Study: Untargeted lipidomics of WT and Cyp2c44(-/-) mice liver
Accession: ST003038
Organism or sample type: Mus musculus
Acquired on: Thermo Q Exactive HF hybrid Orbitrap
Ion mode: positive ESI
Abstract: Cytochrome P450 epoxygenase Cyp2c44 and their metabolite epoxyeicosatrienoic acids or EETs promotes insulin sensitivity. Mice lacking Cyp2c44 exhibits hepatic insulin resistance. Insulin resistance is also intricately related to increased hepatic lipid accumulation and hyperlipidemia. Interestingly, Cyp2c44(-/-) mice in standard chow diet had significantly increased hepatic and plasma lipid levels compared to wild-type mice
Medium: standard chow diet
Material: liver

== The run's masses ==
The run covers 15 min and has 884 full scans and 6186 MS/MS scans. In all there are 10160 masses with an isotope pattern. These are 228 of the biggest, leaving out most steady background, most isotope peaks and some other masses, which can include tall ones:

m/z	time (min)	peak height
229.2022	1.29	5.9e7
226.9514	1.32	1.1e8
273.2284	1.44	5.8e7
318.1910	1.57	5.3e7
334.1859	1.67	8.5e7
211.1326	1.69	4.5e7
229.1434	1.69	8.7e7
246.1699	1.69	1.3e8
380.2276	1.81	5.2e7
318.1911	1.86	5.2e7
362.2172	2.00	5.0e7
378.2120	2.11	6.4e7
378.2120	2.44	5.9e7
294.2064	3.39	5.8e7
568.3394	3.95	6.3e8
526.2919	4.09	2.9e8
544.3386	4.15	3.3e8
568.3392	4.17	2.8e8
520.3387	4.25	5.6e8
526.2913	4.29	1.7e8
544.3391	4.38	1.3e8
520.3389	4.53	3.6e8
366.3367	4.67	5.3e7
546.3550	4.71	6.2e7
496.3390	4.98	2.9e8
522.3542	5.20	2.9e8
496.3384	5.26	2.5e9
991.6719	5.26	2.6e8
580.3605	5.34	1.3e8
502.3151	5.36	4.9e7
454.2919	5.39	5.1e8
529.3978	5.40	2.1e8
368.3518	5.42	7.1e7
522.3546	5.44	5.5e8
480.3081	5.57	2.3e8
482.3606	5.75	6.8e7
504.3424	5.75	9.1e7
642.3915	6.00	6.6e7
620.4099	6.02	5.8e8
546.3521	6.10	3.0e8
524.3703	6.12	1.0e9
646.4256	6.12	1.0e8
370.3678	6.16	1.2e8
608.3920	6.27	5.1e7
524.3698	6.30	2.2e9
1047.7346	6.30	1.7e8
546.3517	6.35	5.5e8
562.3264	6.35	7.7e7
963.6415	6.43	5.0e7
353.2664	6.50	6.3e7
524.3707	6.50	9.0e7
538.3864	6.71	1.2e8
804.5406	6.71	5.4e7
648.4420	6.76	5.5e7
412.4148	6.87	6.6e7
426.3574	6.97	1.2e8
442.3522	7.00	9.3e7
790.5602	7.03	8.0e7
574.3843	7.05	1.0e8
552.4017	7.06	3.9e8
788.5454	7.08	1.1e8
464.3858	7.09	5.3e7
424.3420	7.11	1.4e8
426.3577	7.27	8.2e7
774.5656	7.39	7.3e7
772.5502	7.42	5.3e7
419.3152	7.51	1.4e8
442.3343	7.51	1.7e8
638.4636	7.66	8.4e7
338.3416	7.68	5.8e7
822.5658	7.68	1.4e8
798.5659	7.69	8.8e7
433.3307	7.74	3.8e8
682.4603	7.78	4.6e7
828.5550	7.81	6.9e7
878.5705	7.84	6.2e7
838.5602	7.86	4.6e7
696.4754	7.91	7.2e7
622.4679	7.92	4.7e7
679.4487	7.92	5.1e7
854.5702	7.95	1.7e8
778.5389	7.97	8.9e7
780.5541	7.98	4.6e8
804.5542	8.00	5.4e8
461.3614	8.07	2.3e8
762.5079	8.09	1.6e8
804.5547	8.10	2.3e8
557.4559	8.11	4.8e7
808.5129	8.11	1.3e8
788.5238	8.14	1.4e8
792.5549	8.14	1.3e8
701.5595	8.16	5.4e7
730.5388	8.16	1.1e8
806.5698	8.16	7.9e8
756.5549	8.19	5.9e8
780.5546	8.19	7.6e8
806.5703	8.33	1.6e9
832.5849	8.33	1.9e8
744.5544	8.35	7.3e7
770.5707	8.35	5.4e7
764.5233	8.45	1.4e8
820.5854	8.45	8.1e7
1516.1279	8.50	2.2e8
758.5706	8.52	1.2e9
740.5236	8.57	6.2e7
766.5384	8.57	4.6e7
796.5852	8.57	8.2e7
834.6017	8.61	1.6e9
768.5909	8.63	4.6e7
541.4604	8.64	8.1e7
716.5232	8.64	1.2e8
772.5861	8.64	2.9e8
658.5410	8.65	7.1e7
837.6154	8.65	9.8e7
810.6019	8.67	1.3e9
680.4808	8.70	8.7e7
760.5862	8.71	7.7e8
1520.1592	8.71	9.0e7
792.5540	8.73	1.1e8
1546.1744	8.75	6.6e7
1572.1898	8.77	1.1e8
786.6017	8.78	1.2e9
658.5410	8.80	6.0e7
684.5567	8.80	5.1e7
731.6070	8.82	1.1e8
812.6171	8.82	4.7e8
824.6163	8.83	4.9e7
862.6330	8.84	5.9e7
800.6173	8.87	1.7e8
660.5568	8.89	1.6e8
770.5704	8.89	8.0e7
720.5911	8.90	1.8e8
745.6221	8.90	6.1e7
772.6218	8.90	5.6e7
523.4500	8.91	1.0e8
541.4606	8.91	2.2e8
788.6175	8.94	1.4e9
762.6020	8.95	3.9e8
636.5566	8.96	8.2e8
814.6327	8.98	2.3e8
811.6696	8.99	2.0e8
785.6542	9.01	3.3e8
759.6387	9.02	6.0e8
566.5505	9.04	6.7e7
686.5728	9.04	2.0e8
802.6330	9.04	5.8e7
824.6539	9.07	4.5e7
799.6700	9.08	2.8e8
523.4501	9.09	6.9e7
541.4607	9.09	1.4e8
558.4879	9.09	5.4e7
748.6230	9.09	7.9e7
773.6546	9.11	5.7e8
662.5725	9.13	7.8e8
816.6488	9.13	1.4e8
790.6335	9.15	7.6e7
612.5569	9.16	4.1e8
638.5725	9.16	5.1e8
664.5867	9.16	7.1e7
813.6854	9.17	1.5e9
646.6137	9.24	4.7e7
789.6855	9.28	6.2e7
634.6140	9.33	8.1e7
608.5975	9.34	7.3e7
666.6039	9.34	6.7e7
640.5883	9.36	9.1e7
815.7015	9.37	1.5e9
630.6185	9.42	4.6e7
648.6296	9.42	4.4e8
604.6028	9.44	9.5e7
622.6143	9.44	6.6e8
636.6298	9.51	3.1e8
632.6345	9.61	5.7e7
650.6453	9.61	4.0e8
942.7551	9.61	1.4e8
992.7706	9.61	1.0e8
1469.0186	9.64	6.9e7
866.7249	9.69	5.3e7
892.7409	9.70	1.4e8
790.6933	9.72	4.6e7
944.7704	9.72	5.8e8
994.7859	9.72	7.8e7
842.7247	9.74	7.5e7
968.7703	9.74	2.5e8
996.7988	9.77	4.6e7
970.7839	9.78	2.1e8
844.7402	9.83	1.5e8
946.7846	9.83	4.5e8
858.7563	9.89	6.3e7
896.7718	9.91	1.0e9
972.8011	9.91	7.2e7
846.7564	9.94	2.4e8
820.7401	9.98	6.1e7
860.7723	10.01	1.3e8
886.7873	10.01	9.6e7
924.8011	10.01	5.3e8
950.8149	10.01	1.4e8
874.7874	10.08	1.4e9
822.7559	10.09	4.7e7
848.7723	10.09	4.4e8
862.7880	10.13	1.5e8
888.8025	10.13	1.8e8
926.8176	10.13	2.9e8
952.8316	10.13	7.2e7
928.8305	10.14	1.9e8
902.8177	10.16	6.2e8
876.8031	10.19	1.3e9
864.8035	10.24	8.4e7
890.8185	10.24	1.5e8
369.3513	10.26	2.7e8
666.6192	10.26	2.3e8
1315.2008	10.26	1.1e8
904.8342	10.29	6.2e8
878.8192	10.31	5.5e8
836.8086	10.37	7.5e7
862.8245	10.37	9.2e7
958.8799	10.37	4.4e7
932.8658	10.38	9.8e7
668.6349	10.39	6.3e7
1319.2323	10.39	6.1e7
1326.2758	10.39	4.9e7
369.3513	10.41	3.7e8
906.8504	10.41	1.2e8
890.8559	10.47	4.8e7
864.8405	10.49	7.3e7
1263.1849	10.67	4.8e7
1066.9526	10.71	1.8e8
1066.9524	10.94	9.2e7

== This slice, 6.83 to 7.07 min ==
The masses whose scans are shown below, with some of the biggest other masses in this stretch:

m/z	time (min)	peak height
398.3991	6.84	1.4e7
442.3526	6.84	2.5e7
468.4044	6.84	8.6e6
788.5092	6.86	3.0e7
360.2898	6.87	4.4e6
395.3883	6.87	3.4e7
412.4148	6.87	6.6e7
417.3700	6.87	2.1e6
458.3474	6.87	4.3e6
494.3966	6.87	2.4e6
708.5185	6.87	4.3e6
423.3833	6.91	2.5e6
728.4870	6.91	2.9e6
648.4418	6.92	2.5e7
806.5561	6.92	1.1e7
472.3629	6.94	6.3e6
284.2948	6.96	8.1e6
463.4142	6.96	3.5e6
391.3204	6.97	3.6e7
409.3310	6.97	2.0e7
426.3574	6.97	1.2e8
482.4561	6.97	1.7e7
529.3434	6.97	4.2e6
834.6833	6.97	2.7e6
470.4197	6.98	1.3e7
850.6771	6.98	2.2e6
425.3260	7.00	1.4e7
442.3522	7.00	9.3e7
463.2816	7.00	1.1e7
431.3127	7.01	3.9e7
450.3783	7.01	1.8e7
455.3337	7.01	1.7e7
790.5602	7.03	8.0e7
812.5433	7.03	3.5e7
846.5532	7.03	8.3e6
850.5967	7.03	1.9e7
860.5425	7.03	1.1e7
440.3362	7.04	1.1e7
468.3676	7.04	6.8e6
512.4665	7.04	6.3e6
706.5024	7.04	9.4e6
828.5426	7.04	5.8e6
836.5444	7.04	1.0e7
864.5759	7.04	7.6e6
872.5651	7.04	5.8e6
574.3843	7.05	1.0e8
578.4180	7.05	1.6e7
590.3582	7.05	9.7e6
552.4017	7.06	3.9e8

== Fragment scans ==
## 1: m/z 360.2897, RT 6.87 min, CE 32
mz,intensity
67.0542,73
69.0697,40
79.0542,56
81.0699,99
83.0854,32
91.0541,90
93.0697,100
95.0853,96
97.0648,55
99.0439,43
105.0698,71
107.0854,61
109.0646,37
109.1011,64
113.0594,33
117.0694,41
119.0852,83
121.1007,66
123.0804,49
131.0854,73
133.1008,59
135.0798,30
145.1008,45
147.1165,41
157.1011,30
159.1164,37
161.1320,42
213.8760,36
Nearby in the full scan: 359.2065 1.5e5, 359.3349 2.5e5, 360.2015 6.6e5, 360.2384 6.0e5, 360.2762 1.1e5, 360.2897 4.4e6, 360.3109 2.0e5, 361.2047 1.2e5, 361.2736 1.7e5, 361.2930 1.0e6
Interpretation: Best ion formula, uncertain: C23H38NO2+.
Fragment ions: 161.1320 C12H17+ | 159.1164 C12H15+ | 157.1011 C12H13+ | 147.1165 C11H15+ | 145.1008 C11H13+ | 135.0798 C9H11O+ | 133.1008 C10H13+ | 131.0854 C10H11+ | 119.0852 C9H11+ | 117.0694 C9H9+ | 113.0594 C6H9O2+ | 109.1011 C8H13+ | 109.0646 C7H9O+ | 107.0854 C8H11+ | 105.0698 C8H9+ | 99.0439 C5H7O2+ | 97.0648 C6H9O+ | 95.0853 C7H11+ | 93.0697 C7H9+ | 91.0541 C7H7+ | 83.0854 C6H11+ | 81.0699 C6H9+ | 79.0542 C6H7+ | 69.0697 C5H9+ | 67.0542 C5H7+

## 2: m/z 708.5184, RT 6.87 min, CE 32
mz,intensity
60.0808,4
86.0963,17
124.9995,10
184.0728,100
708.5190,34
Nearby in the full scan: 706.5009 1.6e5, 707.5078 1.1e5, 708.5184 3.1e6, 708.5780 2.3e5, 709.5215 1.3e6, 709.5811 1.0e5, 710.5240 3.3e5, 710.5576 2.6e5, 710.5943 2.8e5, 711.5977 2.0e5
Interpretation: Best ion formula, uncertain: C37H75NO9P+.
Fragment ions: 708.5190 C37H75NO9P+ (precursor) | 184.0728 C5H15NO4P+ | 124.9995 C2H6O4P+ | 86.0963 C5H12N+ | 60.0808 C3H10N+
Possible structures for C37H75NO9P [M]+ (probability): CCCCCCCCCCCCCCCC(=O)OCC(COP(=O)(O)OCC[N+](C)(C)C)OC(=O)CCCCCCCCCCCOC: 9% | other: 91%

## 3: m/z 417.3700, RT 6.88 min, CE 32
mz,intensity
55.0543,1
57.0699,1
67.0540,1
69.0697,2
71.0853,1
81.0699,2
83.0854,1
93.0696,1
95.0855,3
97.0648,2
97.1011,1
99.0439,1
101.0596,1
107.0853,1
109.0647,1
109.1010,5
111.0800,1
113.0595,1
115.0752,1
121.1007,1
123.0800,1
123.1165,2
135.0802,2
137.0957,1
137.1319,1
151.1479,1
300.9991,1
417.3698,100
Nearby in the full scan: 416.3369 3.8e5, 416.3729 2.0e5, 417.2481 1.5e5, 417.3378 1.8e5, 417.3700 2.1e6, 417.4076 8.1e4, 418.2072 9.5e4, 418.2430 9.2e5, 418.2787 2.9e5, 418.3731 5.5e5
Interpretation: C26H50NaO2+; most likely C26H50O2 as [M+Na]+. No structure assigned. Another ion of the same compound would help confirm this.
Fragment ions: 417.3698 C26H50NaO2+ (precursor) | 151.1479 C11H19+ | 137.1319 C10H17+ | 137.0957 C9H13O+ | 115.0752 C6H11O2+ | 113.0595 C6H9O2+ | 111.0800 C7H11O+ | 109.1010 C8H13+ | 109.0647 C7H9O+ | 107.0853 C8H11+ | 101.0596 C5H9O2+ | 99.0439 C5H7O2+ | 97.1011 C7H13+ | 97.0648 C6H9O+ | 95.0855 C7H11+ | 93.0696 C7H9+ | 83.0854 C6H11+ | 81.0699 C6H9+ | 71.0853 C5H11+ | 69.0697 C5H9+ | 67.0540 C5H7+ | 57.0699 C4H9+ | 55.0543 C4H7+

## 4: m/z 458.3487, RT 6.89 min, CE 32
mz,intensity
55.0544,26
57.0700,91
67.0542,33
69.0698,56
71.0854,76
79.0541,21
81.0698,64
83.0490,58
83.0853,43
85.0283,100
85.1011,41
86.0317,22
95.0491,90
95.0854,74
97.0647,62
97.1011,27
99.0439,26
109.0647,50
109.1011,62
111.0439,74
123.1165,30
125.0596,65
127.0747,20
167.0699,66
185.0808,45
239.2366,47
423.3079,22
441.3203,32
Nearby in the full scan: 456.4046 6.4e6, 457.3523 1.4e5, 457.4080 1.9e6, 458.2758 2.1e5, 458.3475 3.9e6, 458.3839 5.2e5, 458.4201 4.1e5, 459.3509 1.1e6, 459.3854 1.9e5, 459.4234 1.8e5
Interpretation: The ion is C25H48NO6+. A better scan would help confirm this.
Fragment ions: 441.3203 C25H45O6+ loss of NH3 | 423.3079 C25H43O5+ loss of H2O + NH3 | 239.2366 C16H31O+ | 185.0808 C9H13O4+ | 167.0699 C9H11O3+ | 127.0747 C7H11O2+ | 125.0596 C7H9O2+ | 111.0439 C6H7O2+ | 109.1011 C8H13+ | 109.0647 C7H9O+ | 99.0439 C5H7O2+ | 97.1011 C7H13+ | 97.0647 C6H9O+ | 95.0854 C7H11+ | 95.0491 C6H7O+ | 85.1011 C6H13+ | 85.0283 C4H5O2+ | 83.0853 C6H11+ | 83.0490 C5H7O+ | 81.0698 C6H9+ | 79.0541 C6H7+ | 71.0854 C5H11+ | 69.0698 C5H9+ | 67.0542 C5H7+ | 57.0700 C4H9+ | 55.0544 C4H7+

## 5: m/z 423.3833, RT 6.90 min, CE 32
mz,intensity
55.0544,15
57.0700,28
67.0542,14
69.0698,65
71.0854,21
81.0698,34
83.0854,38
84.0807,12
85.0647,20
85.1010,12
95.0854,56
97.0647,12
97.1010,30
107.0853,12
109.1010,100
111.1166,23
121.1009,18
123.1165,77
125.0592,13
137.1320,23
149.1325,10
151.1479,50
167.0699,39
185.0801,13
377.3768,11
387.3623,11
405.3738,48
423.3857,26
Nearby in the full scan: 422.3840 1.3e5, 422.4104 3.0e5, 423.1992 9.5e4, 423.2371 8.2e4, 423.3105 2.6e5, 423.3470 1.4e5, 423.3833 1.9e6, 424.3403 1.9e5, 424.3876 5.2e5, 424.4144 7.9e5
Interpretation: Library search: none. No formula scored well. Precursor loses H2O to 405.3738, 2 H2O to 387.3623, CH2O2 to 377.3768. Small ions: 151.1479 C11H19+, 149.1325 C11H17+, 137.1320 C10H17+, 111.1166 C8H15+, 109.1010 C8H13+, 107.0853 C8H11+, 97.1010 C7H13+, 95.0854 C7H11+, 85.1010 C6H13+, 84.0807 C5H10N+, 83.0854 C6H11+, 81.0698 C6H9+, 71.0854 C5H11+, 69.0698 C5H9+, 67.0542 C5H7+, 57.0700 C4H9+, 55.0544 C4H7+.

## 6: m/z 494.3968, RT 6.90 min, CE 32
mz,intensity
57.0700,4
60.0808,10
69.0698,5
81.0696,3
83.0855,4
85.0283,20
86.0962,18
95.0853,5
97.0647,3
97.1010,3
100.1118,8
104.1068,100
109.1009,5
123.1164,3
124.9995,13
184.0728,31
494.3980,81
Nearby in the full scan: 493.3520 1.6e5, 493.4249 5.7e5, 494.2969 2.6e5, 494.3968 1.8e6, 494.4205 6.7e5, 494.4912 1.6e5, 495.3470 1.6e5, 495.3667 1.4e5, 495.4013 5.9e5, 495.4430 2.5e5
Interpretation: The ion is C26H57NO5P+.
Fragment ions: 494.3980 C26H57NO5P+ (precursor) | 184.0728 C5H15NO4P+ | 124.9995 C2H6O4P+ | 109.1009 C8H13+ | 104.1068 C5H14NO+ | 100.1118 C6H14N+ | 95.0853 C7H11+ | 86.0962 C5H12N+ | 85.0283 C4H5O2+ | 69.0698 C5H9+ | 60.0808 C3H10N+

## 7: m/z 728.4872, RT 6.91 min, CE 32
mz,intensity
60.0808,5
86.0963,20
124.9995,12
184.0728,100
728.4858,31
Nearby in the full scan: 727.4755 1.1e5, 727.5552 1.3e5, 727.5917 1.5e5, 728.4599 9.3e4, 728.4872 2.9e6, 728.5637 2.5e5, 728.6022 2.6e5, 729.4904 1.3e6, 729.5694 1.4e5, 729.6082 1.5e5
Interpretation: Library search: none. Formula candidates: C39H71NO9P+ 0.56. Top candidate: [M+H]+ of C39H70NO9P. Under C39H71NO9P+: fragments: 184.0728 C5H15NO4P+, 124.9995 C2H6O4P+, 86.0963 C5H12N+, 60.0808 C3H10N+.

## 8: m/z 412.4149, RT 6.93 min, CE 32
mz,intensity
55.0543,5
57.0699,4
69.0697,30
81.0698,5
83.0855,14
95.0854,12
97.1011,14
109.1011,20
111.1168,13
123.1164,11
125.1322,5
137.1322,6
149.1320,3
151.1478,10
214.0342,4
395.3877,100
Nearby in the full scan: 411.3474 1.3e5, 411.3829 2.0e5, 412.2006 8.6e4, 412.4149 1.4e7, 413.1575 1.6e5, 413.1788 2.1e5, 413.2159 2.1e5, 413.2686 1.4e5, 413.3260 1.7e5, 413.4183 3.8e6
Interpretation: Elutes with scan 3, and the two masses fit one molecule, C26H50O2, as [M+Na]+ there and [M+NH4]+ here. The ion is then C26H54NO2+.
Fragment ions: 395.3877 C26H51O2+ loss of NH3 | 151.1478 C11H19+ | 137.1322 C10H17+ | 125.1322 C9H17+ | 111.1168 C8H15+ | 109.1011 C8H13+ | 97.1011 C7H13+ | 95.0854 C7H11+ | 83.0855 C6H11+ | 81.0698 C6H9+ | 69.0697 C5H9+ | 55.0543 C4H7+

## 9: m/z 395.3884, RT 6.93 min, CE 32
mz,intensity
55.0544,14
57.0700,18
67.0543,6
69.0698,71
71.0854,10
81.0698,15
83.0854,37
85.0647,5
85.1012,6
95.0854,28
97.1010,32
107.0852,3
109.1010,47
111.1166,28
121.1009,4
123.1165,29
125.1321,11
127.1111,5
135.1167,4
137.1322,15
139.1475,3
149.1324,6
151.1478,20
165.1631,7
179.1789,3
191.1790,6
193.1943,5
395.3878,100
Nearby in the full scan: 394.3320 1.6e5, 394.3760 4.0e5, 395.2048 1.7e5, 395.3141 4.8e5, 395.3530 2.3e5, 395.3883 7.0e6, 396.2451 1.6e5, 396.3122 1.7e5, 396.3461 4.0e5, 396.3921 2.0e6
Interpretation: Elutes with scan 3, and together they fit one molecule, C26H50O2, as [M+Na]+ there and [M+H]+ here. So this ion is probably C26H51O2+.
Fragment ions: 395.3878 C26H51O2+ (precursor) | 193.1943 C14H25+ | 191.1790 C14H23+ | 179.1789 C13H23+ | 165.1631 C12H21+ | 151.1478 C11H19+ | 149.1324 C11H17+ | 139.1475 C10H19+ | 137.1322 C10H17+ | 135.1167 C10H15+ | 127.1111 C8H15O+ | 125.1321 C9H17+ | 111.1166 C8H15+ | 109.1010 C8H13+ | 107.0852 C8H11+ | 97.1010 C7H13+ | 95.0854 C7H11+ | 85.1012 C6H13+ | 85.0647 C5H9O+ | 83.0854 C6H11+ | 81.0698 C6H9+ | 71.0854 C5H11+ | 69.0698 C5H9+ | 67.0543 C5H7+ | 57.0700 C4H9+ | 55.0544 C4H7+

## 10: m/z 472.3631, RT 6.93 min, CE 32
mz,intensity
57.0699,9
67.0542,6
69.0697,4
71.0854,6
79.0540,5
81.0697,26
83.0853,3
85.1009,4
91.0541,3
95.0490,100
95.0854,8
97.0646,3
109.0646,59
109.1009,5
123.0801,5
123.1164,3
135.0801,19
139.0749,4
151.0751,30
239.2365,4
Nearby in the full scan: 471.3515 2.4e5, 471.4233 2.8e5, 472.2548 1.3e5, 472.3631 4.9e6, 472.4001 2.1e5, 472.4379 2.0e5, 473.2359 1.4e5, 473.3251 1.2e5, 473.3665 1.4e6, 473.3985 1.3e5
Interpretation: C26H50NO6+; most likely C26H46O6 as [M+NH4]+. No structure assigned.
Fragment ions: 151.0751 C9H11O2+ | 135.0801 C9H11O+ | 109.1009 C8H13+ | 109.0646 C7H9O+ | 95.0854 C7H11+ | 95.0490 C6H7O+ | 81.0697 C6H9+ | 79.0540 C6H7+ | 71.0854 C5H11+ | 69.0697 C5H9+ | 67.0542 C5H7+ | 57.0699 C4H9+

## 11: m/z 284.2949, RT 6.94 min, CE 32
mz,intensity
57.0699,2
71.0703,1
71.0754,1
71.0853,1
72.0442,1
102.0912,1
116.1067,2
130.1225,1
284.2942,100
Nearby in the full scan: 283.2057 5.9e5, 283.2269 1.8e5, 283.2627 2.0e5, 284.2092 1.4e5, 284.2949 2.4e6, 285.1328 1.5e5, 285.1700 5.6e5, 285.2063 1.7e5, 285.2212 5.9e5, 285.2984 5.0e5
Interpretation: [M+H]+ of C18H37NO; a weak lead is N,N-dimethylhexadecanamide, CCCCCCCCCCCCCCCC(=O)N(C)C or something close to it. Likely class: Fatty Acyls.
Fragment ions: 284.2942 C18H38NO+ (precursor) | 130.1225 C7H16NO+ | 116.1067 C6H14NO+ | 102.0912 C5H12NO+ | 72.0442 C3H6NO+ | 71.0853 C5H11+ | 57.0699 C4H9+

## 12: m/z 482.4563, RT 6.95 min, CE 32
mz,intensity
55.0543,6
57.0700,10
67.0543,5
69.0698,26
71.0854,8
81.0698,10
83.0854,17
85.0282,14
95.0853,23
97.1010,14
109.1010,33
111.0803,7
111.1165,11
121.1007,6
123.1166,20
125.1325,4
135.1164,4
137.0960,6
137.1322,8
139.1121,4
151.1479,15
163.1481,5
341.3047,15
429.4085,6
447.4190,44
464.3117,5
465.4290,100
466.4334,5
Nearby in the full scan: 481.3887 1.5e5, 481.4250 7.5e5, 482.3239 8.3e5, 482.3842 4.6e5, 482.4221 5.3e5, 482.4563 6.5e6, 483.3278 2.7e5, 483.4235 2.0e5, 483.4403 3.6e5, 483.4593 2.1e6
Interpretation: The ion is C30H60NO3+.
Fragment ions: 465.4290 C30H57O3+ loss of NH3 | 447.4190 C30H55O2+ loss of H2O + NH3 | 429.4085 C30H53O+ loss of 2 H2O + NH3 | 341.3047 C21H41O3+ | 163.1481 C12H19+ | 151.1479 C11H19+ | 139.1121 C9H15O+ | 137.1322 C10H17+ | 137.0960 C9H13O+ | 135.1164 C10H15+ | 125.1325 C9H17+ | 111.1165 C8H15+ | 111.0803 C7H11O+ | 109.1010 C8H13+ | 97.1010 C7H13+ | 95.0853 C7H11+ | 85.0282 C4H5O2+ | 83.0854 C6H11+ | 81.0698 C6H9+ | 71.0854 C5H11+ | 69.0698 C5H9+ | 67.0543 C5H7+ | 57.0700 C4H9+ | 55.0543 C4H7+

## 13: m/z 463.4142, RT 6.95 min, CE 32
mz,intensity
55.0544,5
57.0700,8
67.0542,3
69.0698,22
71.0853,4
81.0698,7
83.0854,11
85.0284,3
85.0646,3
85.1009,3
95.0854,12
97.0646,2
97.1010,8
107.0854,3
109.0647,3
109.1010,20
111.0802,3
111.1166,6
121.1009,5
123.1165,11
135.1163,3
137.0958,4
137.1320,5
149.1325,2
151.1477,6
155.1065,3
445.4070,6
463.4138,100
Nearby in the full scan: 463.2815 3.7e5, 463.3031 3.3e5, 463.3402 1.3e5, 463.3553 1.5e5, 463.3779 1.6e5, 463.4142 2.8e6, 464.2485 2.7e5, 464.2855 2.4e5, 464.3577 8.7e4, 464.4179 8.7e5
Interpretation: Best ion formula, uncertain: C30H55O3+.
Fragment ions: 463.4138 C30H55O3+ (precursor) | 155.1065 C9H15O2+ | 151.1477 C11H19+ | 149.1325 C11H17+ | 137.1320 C10H17+ | 137.0958 C9H13O+ | 135.1163 C10H15+ | 111.1166 C8H15+ | 111.0802 C7H11O+ | 109.1010 C8H13+ | 109.0647 C7H9O+ | 107.0854 C8H11+ | 97.1010 C7H13+ | 97.0646 C6H9O+ | 95.0854 C7H11+ | 85.1009 C6H13+ | 85.0646 C5H9O+ | 85.0284 C4H5O2+ | 83.0854 C6H11+ | 81.0698 C6H9+ | 71.0853 C5H11+ | 69.0698 C5H9+ | 67.0542 C5H7+ | 57.0700 C4H9+ | 55.0544 C4H7+

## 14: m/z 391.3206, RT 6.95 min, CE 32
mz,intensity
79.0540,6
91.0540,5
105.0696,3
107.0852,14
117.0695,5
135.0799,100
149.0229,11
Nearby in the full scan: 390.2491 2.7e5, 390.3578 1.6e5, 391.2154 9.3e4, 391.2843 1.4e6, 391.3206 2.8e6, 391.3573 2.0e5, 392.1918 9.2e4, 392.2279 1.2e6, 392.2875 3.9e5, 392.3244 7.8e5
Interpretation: The ion is C25H43O3+.
Fragment ions: 135.0799 C9H11O+ | 117.0695 C9H9+ | 107.0852 C8H11+ | 91.0540 C7H7+ | 79.0540 C6H7+

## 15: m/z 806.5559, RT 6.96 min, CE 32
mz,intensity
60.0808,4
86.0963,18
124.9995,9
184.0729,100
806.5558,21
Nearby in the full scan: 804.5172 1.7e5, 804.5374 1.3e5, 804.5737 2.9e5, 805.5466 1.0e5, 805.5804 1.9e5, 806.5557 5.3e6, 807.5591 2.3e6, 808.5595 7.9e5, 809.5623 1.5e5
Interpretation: The ion is C42H81NO11P+.
Fragment ions: 806.5558 C42H81NO11P+ (precursor) | 184.0729 C5H15NO4P+ | 124.9995 C2H6O4P+ | 86.0963 C5H12N+

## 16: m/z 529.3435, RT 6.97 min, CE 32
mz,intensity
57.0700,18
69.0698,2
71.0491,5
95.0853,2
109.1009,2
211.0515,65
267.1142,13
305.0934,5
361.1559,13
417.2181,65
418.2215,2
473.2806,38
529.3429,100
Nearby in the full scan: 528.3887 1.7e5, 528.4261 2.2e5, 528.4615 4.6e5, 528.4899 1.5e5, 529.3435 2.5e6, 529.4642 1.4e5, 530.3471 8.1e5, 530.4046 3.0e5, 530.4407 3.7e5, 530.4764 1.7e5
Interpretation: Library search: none. Formula candidates: C32H50O4P+ 0.35. Precursor loses C4H8 to 473.2806. Small ions: 57.0700 C4H9+.

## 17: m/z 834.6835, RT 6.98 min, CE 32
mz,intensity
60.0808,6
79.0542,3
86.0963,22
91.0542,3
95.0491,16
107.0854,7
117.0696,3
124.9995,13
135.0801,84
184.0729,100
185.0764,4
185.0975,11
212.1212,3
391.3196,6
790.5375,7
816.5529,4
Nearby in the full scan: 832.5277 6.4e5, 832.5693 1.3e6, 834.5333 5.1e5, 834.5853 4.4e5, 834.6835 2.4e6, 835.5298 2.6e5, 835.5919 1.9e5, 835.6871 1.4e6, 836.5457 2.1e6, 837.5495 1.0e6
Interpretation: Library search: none. No formula scored well. Small ions: 107.0854 C8H11+, 86.0963 C5H12N+, 60.0808 C3H10N+.

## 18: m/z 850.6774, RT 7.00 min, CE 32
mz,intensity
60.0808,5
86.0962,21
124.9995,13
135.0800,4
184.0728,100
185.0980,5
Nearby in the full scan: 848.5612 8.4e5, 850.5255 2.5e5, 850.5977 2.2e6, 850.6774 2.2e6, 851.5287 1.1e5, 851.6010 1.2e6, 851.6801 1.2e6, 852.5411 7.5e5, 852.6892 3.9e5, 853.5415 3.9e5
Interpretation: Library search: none. No formula scored well. Small ions: 86.0962 C5H12N+, 60.0808 C3H10N+. The spectrum may be mixed.

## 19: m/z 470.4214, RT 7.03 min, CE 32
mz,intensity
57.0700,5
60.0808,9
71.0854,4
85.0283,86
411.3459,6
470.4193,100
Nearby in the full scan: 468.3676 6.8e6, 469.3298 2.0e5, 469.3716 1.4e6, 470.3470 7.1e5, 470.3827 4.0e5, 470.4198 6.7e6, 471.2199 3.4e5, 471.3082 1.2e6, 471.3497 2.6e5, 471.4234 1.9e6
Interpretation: Level 3: CAR 21:0 | C28H55NO4 | [M+H]+. Branching and the place of the chain on the backbone are not determined.
Fragment ions: 470.4193 C28H56NO4+ (precursor) | 411.3459 C25H47O4+ loss of C3H9N | 85.0283 C4H5O2+ | 71.0854 C5H11+ | 60.0808 C3H10N+ | 57.0700 C4H9+

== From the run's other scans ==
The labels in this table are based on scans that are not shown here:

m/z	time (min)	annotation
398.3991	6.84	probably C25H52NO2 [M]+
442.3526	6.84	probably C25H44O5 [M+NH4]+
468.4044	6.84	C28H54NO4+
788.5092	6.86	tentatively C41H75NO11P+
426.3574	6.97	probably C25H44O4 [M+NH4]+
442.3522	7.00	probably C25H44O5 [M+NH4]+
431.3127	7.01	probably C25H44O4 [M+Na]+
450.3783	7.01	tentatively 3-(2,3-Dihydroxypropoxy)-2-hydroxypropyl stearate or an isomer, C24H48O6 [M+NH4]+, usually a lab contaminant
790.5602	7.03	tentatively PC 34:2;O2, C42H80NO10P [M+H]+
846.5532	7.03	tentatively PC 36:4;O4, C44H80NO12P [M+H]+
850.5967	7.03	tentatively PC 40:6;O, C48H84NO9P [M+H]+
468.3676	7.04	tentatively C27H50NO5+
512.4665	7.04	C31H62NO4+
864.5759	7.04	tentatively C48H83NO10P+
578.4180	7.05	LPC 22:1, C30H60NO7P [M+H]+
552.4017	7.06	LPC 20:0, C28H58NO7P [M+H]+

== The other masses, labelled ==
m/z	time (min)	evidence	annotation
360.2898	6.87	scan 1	tentatively C23H38NO2+
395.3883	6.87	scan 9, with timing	probably [M+H]+ of the molecule that gives 412.4148 (C26H50O2)
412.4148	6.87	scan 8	probably C26H50O2 [M+NH4]+
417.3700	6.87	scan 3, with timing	probably [M+Na]+ of the molecule that gives 412.4148 (C26H50O2)
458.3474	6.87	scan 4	probably C25H48NO6+
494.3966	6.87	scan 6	C26H57NO5P+
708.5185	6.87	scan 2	tentatively C37H75NO9P+
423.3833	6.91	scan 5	unknown
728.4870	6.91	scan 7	unknown
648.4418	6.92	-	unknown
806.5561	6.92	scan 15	C42H81NO11P+
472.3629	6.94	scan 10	probably C26H46O6 [M+NH4]+
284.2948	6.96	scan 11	tentatively N,N-dimethylhexadecanamide or an isomer, C18H37NO [M+H]+, usually a lab contaminant
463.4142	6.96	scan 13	tentatively C30H55O3+
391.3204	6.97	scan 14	C25H43O3+
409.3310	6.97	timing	probably [M+H]+ of the molecule that gives 426.3574 (C25H44O4)
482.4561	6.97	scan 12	C30H60NO3+
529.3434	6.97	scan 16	unknown
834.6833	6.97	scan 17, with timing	probably [2M+NH4]+ of the molecule that gives 426.3574 (C25H44O4)
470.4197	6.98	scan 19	CAR 21:0, C28H55NO4 [M+H]+
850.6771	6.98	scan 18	unknown
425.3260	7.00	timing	probably [M+H]+ of the molecule that gives 442.3522 (C25H44O5)
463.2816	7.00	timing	probably [M+K]+ of the molecule that gives 442.3522 (C25H44O5)
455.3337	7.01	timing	probably [M+Na]+ of the molecule that gives 450.3783 (C24H48O6), usually a lab contaminant
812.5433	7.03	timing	probably [M+Na]+ of the molecule that gives 790.5602 (tentatively PC 34:2;O2)
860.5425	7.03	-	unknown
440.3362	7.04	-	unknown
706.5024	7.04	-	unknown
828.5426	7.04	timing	probably [M+H-H2O]+ of the molecule that gives 846.5532 (tentatively PC 36:4;O4)
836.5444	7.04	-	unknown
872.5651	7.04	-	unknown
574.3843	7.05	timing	probably [M+Na]+ of the molecule that gives 552.4017 (LPC 20:0)
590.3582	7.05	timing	probably [M+K]+ of the molecule that gives 552.4017 (LPC 20:0)

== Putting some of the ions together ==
- At 6.87 min, 3 masses probably come from one molecule, C26H50O2: 412.4148 [M+NH4]+, 395.3883 [M+H]+ and 417.3700 [M+Na]+.
- At 6.97 min, 3 masses probably come from one molecule, C25H44O4: 426.3574 [M+NH4]+, 409.3310 [M+H]+ and 834.6833 [2M+NH4]+.
- At 7.00 min, 3 masses probably come from one molecule, C25H44O5: 442.3522 [M+NH4]+, 425.3260 [M+H]+ and 463.2816 [M+K]+.
- At 7.01 min, 2 masses probably come from one molecule, tentatively 3-(2,3-Dihydroxypropoxy)-2-hydroxypropyl stearate or an isomer (C24H48O6), usually a lab contaminant: 450.3783 [M+NH4]+ and 455.3337 [M+Na]+.
- At 7.03 min, 2 masses probably come from one molecule, tentatively PC 34:2;O2 (C42H80NO10P): 790.5602 [M+H]+ and 812.5433 [M+Na]+.
- At 7.03 min, 2 masses probably come from one molecule, tentatively PC 36:4;O4 (C44H80NO12P): 846.5532 [M+H]+ and 828.5426 [M+H-H2O]+.
- At 7.06 min, 3 masses probably come from one molecule, LPC 20:0 (C28H58NO7P): 552.4017 [M+H]+, 574.3843 [M+Na]+ and 590.3582 [M+K]+.